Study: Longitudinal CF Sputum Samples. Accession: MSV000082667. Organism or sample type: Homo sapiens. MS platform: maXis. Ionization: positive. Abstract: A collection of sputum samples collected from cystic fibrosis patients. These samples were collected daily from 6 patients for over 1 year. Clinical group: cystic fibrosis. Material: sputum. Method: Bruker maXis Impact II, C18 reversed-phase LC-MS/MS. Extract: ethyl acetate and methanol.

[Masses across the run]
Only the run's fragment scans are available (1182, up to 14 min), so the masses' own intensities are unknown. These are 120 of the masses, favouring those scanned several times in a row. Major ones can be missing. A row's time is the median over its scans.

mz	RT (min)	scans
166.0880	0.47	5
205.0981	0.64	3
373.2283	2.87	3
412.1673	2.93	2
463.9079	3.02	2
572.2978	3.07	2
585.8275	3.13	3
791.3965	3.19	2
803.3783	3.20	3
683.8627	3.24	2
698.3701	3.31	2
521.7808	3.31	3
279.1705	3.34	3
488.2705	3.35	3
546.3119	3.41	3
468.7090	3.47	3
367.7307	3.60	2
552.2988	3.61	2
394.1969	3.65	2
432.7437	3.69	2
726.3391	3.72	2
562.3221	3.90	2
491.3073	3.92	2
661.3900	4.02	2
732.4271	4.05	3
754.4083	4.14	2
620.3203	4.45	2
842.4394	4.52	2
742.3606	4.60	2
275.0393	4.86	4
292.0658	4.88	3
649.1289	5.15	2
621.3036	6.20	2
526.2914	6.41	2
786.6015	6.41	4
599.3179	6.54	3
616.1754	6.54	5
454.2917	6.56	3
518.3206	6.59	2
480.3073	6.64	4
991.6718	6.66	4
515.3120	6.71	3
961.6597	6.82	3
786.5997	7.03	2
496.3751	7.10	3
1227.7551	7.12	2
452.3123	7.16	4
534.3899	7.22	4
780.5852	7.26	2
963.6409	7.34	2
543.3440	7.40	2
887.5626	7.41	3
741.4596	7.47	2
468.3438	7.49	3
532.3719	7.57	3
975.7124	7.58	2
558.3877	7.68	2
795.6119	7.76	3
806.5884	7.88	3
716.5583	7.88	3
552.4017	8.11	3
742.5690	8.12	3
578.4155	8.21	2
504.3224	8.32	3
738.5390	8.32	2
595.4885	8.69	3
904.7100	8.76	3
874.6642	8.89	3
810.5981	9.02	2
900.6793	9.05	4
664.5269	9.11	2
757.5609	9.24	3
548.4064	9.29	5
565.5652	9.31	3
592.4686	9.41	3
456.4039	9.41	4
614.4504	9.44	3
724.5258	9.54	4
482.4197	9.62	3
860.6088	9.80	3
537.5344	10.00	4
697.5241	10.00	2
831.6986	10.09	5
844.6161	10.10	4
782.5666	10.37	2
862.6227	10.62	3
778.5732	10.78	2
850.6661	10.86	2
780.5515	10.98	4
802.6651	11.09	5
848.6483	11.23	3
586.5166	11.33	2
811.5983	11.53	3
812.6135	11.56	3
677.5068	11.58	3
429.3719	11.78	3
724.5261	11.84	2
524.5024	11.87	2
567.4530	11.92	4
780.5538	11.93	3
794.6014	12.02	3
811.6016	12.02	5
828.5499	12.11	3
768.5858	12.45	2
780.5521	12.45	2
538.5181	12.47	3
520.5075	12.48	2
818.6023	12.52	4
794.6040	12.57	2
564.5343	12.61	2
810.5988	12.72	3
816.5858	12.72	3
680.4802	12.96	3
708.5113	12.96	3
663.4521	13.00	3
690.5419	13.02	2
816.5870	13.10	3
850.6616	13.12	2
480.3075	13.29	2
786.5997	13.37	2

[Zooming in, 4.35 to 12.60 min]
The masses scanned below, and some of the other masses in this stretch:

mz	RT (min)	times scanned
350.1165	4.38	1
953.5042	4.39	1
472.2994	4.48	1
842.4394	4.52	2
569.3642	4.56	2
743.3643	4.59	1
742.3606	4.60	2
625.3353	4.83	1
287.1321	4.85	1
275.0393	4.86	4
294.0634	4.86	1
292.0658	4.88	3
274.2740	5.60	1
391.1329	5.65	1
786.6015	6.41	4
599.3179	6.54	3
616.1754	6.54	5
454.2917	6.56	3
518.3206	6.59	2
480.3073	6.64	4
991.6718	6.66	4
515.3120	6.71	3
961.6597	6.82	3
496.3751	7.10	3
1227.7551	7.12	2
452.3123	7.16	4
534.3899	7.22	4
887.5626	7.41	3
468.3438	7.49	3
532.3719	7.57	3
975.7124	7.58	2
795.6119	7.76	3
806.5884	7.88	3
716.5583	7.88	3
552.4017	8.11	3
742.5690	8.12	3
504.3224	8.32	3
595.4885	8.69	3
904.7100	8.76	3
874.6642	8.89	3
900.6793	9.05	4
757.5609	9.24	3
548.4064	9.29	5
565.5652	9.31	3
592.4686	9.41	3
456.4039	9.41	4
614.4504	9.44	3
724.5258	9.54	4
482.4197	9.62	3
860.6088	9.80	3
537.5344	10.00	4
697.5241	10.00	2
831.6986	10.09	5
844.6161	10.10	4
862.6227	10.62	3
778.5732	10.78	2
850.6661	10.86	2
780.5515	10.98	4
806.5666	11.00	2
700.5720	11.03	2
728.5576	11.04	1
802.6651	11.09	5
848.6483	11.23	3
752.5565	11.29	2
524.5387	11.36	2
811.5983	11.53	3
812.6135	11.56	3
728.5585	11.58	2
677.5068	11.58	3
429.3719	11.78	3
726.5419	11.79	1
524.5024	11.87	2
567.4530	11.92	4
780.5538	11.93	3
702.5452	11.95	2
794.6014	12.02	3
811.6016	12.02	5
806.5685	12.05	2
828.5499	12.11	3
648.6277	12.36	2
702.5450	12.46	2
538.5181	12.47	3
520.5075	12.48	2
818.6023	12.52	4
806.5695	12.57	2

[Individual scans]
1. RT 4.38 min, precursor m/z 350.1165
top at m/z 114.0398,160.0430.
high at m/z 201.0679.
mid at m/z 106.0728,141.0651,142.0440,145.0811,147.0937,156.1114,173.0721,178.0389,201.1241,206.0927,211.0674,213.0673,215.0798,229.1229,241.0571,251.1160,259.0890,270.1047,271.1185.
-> [M+H]+ of C16H19N3O4S; a weak lead is Ampicillin, CC1(C)SC2C(NC(=O)C(N)c3ccccc3)C(=O)N2C1C(=O)O or something close to it.
Annotated peaks: 141.0651: C6H9N2O2+; 147.0937: C6H15N2S+; 160.0430: C6H10NO2S+; 201.0679: C8H13N2O2S+; 206.0927: C10H12N3O2+; 213.0673: C9H13N2O2S+; 215.0798: C12H11N2O2+; 229.1229: C15H17O2+; 251.1160: C16H15N2O+; 259.0890: C14H15N2OS+ (C2H5NO3 lost); 270.1047: C15H16N3S+ (CH4O4 lost); 271.1185: C16H17NO3+•

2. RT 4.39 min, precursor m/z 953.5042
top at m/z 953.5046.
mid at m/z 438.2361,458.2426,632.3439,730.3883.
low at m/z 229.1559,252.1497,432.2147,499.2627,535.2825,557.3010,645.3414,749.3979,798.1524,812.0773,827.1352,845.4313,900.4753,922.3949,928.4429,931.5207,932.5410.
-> C44H70N10NaO12+; most likely C44H70N10O12 as [M+Na]+. No structure assigned. Another ion of the same compound would help confirm this.
Annotated peaks: 229.1559: C14H22NaO+; 252.1497: C16H18N3+; 953.5046: precursor

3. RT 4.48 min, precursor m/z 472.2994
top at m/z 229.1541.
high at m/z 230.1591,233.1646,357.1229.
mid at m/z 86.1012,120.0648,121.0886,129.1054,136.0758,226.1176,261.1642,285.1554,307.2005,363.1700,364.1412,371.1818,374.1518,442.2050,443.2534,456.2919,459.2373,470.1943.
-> Small ions: 136.0758 C8H10NO+, 120.0648 C4H10NO3+.

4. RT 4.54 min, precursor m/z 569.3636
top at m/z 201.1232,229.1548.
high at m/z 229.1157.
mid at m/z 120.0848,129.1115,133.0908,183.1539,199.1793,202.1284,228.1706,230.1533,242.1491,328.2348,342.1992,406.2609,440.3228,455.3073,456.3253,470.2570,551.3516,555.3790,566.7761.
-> Ion formula probably C27H49N6O7+. This scan alone may not settle the call.
Annotated peaks: 199.1793: C11H23N2O+; 201.1232: C9H17N2O3+; 228.1706: C11H22N3O2+; 229.1157: C8H15N5O3+•; 229.1548: C11H21N2O3+; 230.1533: C15H20NO+; 242.1491: C11H20N3O3+; 406.2609: C24H32N5O+; 440.3228: C22H42N5O4+; 455.3073: C24H43N2O6+; 470.2570: C21H36N5O7+ (C6H13N lost); 551.3516: C27H47N6O6+ (H2O lost)

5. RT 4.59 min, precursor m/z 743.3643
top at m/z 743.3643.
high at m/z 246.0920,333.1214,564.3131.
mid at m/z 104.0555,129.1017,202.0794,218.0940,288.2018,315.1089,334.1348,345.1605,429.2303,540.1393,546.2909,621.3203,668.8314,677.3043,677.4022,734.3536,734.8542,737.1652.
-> Unknown.

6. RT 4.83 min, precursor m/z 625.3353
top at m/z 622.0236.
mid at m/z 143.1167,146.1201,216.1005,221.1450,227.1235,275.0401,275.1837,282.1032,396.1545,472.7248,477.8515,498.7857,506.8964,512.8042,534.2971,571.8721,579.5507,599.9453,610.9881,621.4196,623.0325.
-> No confident match or formula.

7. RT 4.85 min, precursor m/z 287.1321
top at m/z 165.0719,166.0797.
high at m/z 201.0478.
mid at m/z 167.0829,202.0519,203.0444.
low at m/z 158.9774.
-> Tentative formulas, best first: C15H19N4S+, score 0.62. If right, neutral C15H18N4S, [M+H]+. Under C15H19N4S+: fragment formulas: 201.0478 C11H9N2S+, 165.0719 C10H13S+.

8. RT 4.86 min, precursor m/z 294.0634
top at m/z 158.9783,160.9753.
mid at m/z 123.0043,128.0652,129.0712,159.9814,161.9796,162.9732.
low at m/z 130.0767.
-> Tentative formulas, best first: C10H16NO7S+, score 0.24.

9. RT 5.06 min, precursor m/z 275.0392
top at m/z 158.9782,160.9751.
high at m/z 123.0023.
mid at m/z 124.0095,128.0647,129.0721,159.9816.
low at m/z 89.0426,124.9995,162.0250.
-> Ion formula probably C16H13Cl2+. This scan alone may not settle the call. Some main peaks are unassigned, so the spectrum may be mixed.

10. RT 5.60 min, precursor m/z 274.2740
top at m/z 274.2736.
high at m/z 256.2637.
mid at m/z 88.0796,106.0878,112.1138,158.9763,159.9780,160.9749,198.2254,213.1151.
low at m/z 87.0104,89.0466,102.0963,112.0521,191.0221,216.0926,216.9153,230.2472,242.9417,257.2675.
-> C16H36NO2+; most likely C16H35NO2 as [M+H]+. No structure assigned.

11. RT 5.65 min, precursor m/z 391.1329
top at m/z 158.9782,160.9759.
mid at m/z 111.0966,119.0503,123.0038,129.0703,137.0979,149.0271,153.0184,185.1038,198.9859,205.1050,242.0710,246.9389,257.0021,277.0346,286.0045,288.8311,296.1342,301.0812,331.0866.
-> Composition C21H25Cl2N2O+; not identified further. This scan alone may not settle the call. Some main peaks are unassigned, so the spectrum may be mixed.

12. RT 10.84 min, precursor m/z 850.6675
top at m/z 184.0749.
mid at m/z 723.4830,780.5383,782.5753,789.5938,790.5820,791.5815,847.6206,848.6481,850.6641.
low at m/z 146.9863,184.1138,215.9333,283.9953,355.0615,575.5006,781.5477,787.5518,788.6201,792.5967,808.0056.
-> [M+H]+ of PC O-42:5, C50H92NO7P.
Annotated peaks: 184.0749: C12H10NO+; 850.6641: precursor

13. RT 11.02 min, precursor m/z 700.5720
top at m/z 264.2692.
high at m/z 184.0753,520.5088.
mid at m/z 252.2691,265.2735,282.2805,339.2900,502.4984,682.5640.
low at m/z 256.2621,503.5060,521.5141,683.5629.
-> Fragments are those of a hexosylceramide. Mass fits HexCer 18:1;O2/16:0, C40H77NO8, as [M+H]+.
Annotated peaks: 252.2691: C17H34N+; 256.2621: C16H34NO+; 264.2692: C18H34N+; 339.2900: C21H39O3+; 502.4984: C34H64NO+; 520.5088: C34H66NO2+; 682.5640: C40H76NO7+ (H2O lost)

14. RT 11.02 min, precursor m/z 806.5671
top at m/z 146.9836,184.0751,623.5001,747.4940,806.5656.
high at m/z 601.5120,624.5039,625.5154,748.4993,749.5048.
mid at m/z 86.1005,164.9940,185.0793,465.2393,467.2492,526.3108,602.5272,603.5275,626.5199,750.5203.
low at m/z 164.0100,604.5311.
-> C46H81NO8P+; most likely C46H80NO8P as [M+H]+. No structure assigned. Class: Glycerophospholipids.
Annotated peaks: 146.9836: C4H4O4P+; 164.0100: C4H7NO4P+; 164.9940: C4H6O5P+; 184.0751: C12H10NO+; 465.2393: C25H38O6P+; 747.4940: C43H72O8P+ (C3H9N lost); 748.4993: C43H73O8P+•; 749.5048: C43H74O8P+ (C3H7N lost)

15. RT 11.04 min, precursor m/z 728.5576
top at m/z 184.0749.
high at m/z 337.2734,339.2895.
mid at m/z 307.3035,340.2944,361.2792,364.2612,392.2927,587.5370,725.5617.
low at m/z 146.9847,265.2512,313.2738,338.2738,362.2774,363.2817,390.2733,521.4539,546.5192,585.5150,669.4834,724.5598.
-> Composition C41H79NO7P+; not identified further. Class: Glycerophospholipids.
Annotated peaks: 184.0749: C12H10NO+; 337.2734: C21H37O3+; 339.2895: C21H39O3+; 587.5370: C39H71O3+

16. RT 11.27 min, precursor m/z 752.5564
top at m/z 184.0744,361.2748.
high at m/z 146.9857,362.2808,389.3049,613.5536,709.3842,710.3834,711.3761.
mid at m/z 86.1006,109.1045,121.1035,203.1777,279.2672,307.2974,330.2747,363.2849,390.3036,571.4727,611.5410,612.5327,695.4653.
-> Composition C43H79NO7P+; not identified further. Class: Glycerophospholipids.
Annotated peaks: 203.1777: C15H23+; 279.2672: C19H35O+; 307.2974: C21H39O+; 389.3049: C25H41O3+; 571.4727: C37H63O4+; 611.5410: C41H71O3+; 612.5327: C40H70NO3+; 613.5536: C41H73O3+

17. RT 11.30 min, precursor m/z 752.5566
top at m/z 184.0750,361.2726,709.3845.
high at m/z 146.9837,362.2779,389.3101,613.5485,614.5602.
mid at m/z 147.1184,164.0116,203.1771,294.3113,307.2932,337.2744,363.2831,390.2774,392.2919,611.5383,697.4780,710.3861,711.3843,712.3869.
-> Composition C43H79NO7P+; not identified further.
Annotated peaks: 146.9837: C4H4O4P+; 184.0750: C12H10NO+; 337.2744: C21H37O3+; 361.2726: C23H37O3+; 611.5383: C41H71O3+

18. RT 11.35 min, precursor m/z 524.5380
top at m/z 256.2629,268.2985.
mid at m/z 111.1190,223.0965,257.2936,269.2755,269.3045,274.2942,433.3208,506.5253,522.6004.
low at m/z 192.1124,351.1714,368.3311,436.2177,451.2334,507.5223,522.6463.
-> C34H70NO2+; most likely C34H69NO2 as [M+H]+. No structure assigned.
Annotated peaks: 256.2629: C16H34NO+; 268.2985: C18H38N+; 506.5253: C34H68NO+ (H2O lost)

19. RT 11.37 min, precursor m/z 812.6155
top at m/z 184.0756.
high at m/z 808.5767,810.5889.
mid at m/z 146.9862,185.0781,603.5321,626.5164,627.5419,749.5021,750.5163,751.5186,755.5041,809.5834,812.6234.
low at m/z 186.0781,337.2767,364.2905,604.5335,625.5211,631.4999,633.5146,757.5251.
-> [M+H]+ of PC 38:3, C46H86NO8P.
Annotated peaks: 184.0756: C12H10NO+; 603.5321: C39H71O4+; 812.6234: precursor

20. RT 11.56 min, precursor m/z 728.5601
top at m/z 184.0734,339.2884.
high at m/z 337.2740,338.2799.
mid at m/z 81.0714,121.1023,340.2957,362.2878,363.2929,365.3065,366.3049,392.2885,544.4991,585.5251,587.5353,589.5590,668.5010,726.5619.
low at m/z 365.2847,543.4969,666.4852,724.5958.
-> Composition C41H79NO7P+; not identified further.
Annotated peaks: 184.0734: C5H15NO4P+; 337.2740: C21H37O3+; 338.2799: C17H41NO3P+; 339.2884: C21H39O3+; 365.2847: C26H37O+; 392.2885: C24H40O4+•; 585.5251: C39H69O3+; 587.5353: C39H71O3+; 666.4852: C38H69NO6P+; 668.5010: C38H71NO6P+ (C3H8O lost)

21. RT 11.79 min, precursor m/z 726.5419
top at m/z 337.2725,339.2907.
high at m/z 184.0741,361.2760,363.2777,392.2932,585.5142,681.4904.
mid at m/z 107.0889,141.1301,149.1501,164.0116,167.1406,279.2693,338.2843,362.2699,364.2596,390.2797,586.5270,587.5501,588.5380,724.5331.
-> Composition C41H77NO7P+; not identified further. Class: Glycerophospholipids.
Annotated peaks: 279.2693: C19H35O+; 337.2725: C21H37O3+; 338.2843: C24H36N+; 361.2760: C26H35N+•; 362.2699: C22H36NO3+; 364.2596: C18H39NO4P+; 390.2797: C27H36NO+; 586.5270: C35H73NO3P+

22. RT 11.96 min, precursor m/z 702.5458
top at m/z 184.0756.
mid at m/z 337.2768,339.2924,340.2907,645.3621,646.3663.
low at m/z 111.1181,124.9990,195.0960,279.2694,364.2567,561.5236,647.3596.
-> Composition C39H77NO7P+; not identified further. Class: Glycerophospholipids.
Annotated peaks: 124.9990: C2H6O4P+; 184.0756: C12H10NO+; 339.2924: C24H37N+•

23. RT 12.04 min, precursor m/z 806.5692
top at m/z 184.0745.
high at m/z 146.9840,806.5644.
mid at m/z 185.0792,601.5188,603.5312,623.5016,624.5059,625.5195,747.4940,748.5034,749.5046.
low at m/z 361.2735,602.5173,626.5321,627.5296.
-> C46H81NO8P+; most likely C46H80NO8P as [M+H]+. No structure assigned. Class: Glycerophospholipids.
Annotated peaks: 146.9840: C4H4O4P+; 601.5188: C39H69O4+; 603.5312: C39H71O4+; 625.5195: C41H69O4+; 747.4940: C43H72O8P+ (C3H9N lost); 749.5046: C43H74O8P+ (C3H7N lost); 806.5644: precursor

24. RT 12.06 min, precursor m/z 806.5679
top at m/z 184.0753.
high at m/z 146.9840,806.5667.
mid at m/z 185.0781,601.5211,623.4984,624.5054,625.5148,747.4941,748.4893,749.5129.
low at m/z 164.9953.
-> C46H81NO8P+; most likely C46H80NO8P as [M+H]+. No structure assigned. Class: Glycerophospholipids.
Annotated peaks: 146.9840: C4H4O4P+; 184.0753: C12H10NO+; 747.4941: C43H72O8P+ (C3H9N lost); 748.4893: C42H71NO8P+ (C4H10 lost); 806.5667: precursor

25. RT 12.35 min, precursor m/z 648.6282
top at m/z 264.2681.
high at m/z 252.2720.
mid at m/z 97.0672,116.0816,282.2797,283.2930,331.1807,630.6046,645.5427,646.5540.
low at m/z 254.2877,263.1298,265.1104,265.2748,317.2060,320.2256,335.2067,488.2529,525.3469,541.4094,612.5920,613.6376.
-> Level 3: Cer 18:1;O2/24:1 | C42H81NO3 | [M+H]+. Double-bond positions are not determined.
Annotated peaks: 264.2681: C18H34N+; 282.2797: C18H36NO+

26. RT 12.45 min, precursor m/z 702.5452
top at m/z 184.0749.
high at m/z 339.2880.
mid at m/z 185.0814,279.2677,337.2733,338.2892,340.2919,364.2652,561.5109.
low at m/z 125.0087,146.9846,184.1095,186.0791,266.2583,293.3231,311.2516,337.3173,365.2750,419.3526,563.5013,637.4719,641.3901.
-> Composition C39H77NO7P+; not identified further. Class: Glycerophospholipids.
Annotated peaks: 184.0749: C12H10NO+; 185.0814: C9H13O4+; 279.2677: C19H35O+; 337.2733: C21H37O3+; 339.2880: C21H39O3+; 563.5013: C36H67O4+

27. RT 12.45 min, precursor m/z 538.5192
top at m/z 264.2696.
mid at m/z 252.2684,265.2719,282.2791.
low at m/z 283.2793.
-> Fragments are those of a ceramide. Mass fits Cer 18:1;O2/16:0, C34H67NO3, as [M+H]+.
Annotated peaks: 252.2684: C17H34N+; 264.2696: C18H34N+; 282.2791: C18H36NO+

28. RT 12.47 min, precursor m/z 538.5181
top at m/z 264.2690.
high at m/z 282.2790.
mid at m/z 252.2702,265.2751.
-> Lipid: Cer 18:1;O2/16:0 (C34H67NO3, [M+H]+). Double-bond positions are not determined.
Annotated peaks: 264.2690: C18H34N+; 282.2790: C18H36NO+

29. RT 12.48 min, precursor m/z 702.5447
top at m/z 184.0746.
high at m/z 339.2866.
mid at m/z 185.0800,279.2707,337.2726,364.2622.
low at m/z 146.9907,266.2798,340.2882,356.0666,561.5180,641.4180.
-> Composition C39H77NO7P+; not identified further. Class: Glycerophospholipids.
Annotated peaks: 184.0746: C12H10NO+; 337.2726: C21H37O3+; 339.2866: C21H39O3+

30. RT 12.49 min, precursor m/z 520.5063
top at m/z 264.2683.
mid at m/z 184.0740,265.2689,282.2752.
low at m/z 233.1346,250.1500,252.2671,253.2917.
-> Appears at about the same time as scan 27, and together they fit one molecule, C34H67NO3, as [M+H]+ there and [M+H-H2O]+ here. Level 3: Cer 18:1;O2/16:0 | C34H67NO3 | [M+H-H2O]+.
Annotated peaks: 252.2671: C17H34N+; 264.2683: C18H34N+

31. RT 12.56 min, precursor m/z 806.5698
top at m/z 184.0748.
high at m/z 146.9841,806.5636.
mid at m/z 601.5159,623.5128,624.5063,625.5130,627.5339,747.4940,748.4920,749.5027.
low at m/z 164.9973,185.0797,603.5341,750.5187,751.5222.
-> C46H81NO8P+; most likely C46H80NO8P as [M+H]+. No structure assigned. Class: Glycerophospholipids.
Annotated peaks: 146.9841: C4H4O4P+; 184.0748: C12H10NO+; 601.5159: C39H69O4+; 627.5339: C41H71O4+; 747.4940: C43H72O8P+ (C3H9N lost); 748.4920: C42H71NO8P+ (C4H10 lost); 806.5636: precursor

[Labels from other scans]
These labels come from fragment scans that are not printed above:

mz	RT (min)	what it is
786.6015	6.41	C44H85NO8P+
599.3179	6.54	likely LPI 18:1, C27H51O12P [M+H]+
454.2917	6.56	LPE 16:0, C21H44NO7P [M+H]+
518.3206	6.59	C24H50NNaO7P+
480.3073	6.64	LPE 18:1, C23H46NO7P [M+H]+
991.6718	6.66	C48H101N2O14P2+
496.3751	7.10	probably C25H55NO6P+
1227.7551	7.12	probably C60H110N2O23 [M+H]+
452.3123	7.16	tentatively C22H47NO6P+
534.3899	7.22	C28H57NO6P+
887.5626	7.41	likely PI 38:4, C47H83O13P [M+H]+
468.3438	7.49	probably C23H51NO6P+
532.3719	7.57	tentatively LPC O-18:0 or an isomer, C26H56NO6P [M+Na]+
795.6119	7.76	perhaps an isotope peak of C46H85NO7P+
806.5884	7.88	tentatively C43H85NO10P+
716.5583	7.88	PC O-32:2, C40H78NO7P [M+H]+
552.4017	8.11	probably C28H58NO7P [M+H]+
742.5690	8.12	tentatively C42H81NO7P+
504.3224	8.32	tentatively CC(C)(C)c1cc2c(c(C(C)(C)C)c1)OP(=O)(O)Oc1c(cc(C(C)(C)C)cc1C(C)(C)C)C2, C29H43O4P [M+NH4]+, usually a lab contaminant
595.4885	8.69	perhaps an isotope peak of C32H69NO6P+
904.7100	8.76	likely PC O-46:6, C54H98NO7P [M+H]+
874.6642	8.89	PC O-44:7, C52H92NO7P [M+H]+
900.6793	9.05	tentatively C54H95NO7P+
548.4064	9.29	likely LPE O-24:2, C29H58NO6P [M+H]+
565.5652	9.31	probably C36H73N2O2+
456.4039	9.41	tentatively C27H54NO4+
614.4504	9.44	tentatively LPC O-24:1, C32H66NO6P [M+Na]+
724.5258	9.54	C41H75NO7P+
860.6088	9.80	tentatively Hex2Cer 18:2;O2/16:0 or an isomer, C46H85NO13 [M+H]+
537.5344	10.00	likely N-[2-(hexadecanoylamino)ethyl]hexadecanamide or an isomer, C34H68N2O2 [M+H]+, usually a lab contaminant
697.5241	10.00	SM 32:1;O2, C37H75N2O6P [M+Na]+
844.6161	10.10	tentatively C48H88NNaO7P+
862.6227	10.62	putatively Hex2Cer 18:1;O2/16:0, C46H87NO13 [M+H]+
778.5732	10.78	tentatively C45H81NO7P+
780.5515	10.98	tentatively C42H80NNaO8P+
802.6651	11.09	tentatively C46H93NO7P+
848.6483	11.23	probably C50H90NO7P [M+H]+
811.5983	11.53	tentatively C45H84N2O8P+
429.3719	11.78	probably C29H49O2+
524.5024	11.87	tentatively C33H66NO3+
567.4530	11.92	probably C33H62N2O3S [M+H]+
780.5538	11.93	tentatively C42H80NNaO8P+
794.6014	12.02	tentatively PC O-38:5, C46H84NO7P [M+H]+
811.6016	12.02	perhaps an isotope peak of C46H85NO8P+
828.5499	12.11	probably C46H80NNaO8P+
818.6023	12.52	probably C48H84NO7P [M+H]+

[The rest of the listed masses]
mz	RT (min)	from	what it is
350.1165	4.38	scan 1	tentatively Ampicillin or an isomer, C16H19N3O4S [M+H]+
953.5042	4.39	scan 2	probably C44H70N10O12 [M+Na]+
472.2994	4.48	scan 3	no label
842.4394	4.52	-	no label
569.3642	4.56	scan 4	tentatively C27H49N6O7+
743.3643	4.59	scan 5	no label
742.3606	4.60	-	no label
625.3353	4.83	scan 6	no label
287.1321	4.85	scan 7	no label
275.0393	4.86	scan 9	tentatively C16H13Cl2+ (the spectrum may be mixed)
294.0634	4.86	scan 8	no label
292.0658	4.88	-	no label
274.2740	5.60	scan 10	probably C16H35NO2 [M+H]+
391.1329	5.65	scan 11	probably C21H25Cl2N2O+ (the spectrum may be mixed)
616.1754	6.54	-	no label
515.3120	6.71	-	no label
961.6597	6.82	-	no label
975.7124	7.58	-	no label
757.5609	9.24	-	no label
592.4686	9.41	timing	probably [M+H]+ of the molecule that gives 614.4504 (tentatively LPC O-24:1)
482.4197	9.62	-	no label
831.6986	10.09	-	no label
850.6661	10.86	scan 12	PC O-42:5, C50H92NO7P [M+H]+
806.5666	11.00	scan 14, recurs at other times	probably C46H80NO8P [M+H]+ (perhaps background, or a peak's tail)
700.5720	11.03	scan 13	HexCer 18:1;O2/16:0, C40H77NO8 [M+H]+
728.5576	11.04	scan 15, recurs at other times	C41H79NO7P+ (perhaps background, or a peak's tail)
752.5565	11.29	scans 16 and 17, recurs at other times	C43H79NO7P+ (perhaps background, or a peak's tail)
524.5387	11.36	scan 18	probably C34H69NO2 [M+H]+
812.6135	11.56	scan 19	PC 38:3, C46H86NO8P [M+H]+
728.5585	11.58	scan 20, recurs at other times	C41H79NO7P+ (perhaps background, or a peak's tail)
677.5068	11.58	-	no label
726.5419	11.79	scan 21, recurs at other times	C41H77NO7P+ (perhaps background, or a peak's tail)
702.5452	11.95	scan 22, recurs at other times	C39H77NO7P+ (perhaps background, or a peak's tail)
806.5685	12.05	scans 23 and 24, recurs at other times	probably C46H80NO8P [M+H]+ (perhaps background, or a peak's tail)
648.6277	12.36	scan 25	Cer 18:1;O2/24:1, C42H81NO3 [M+H]+
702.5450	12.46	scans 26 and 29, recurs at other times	C39H77NO7P+ (perhaps background, or a peak's tail)
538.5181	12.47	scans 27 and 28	Cer 18:1;O2/16:0, C34H67NO3 [M+H]+
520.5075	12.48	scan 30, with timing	probably [M+H-H2O]+ of the molecule that gives 538.5181 (Cer 18:1;O2/16:0)
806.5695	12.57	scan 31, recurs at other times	probably C46H80NO8P [M+H]+ (perhaps background, or a peak's tail)

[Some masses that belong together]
- At 9.44 min, 2 masses probably come from one molecule, tentatively LPC O-24:1 (C32H66NO6P): 614.4504 [M+Na]+ and 592.4686 [M+H]+.
- At 12.47 min, 2 masses probably come from one molecule, Cer 18:1;O2/16:0 (C34H67NO3): 538.5181 [M+H]+ and 520.5075 [M+H-H2O]+.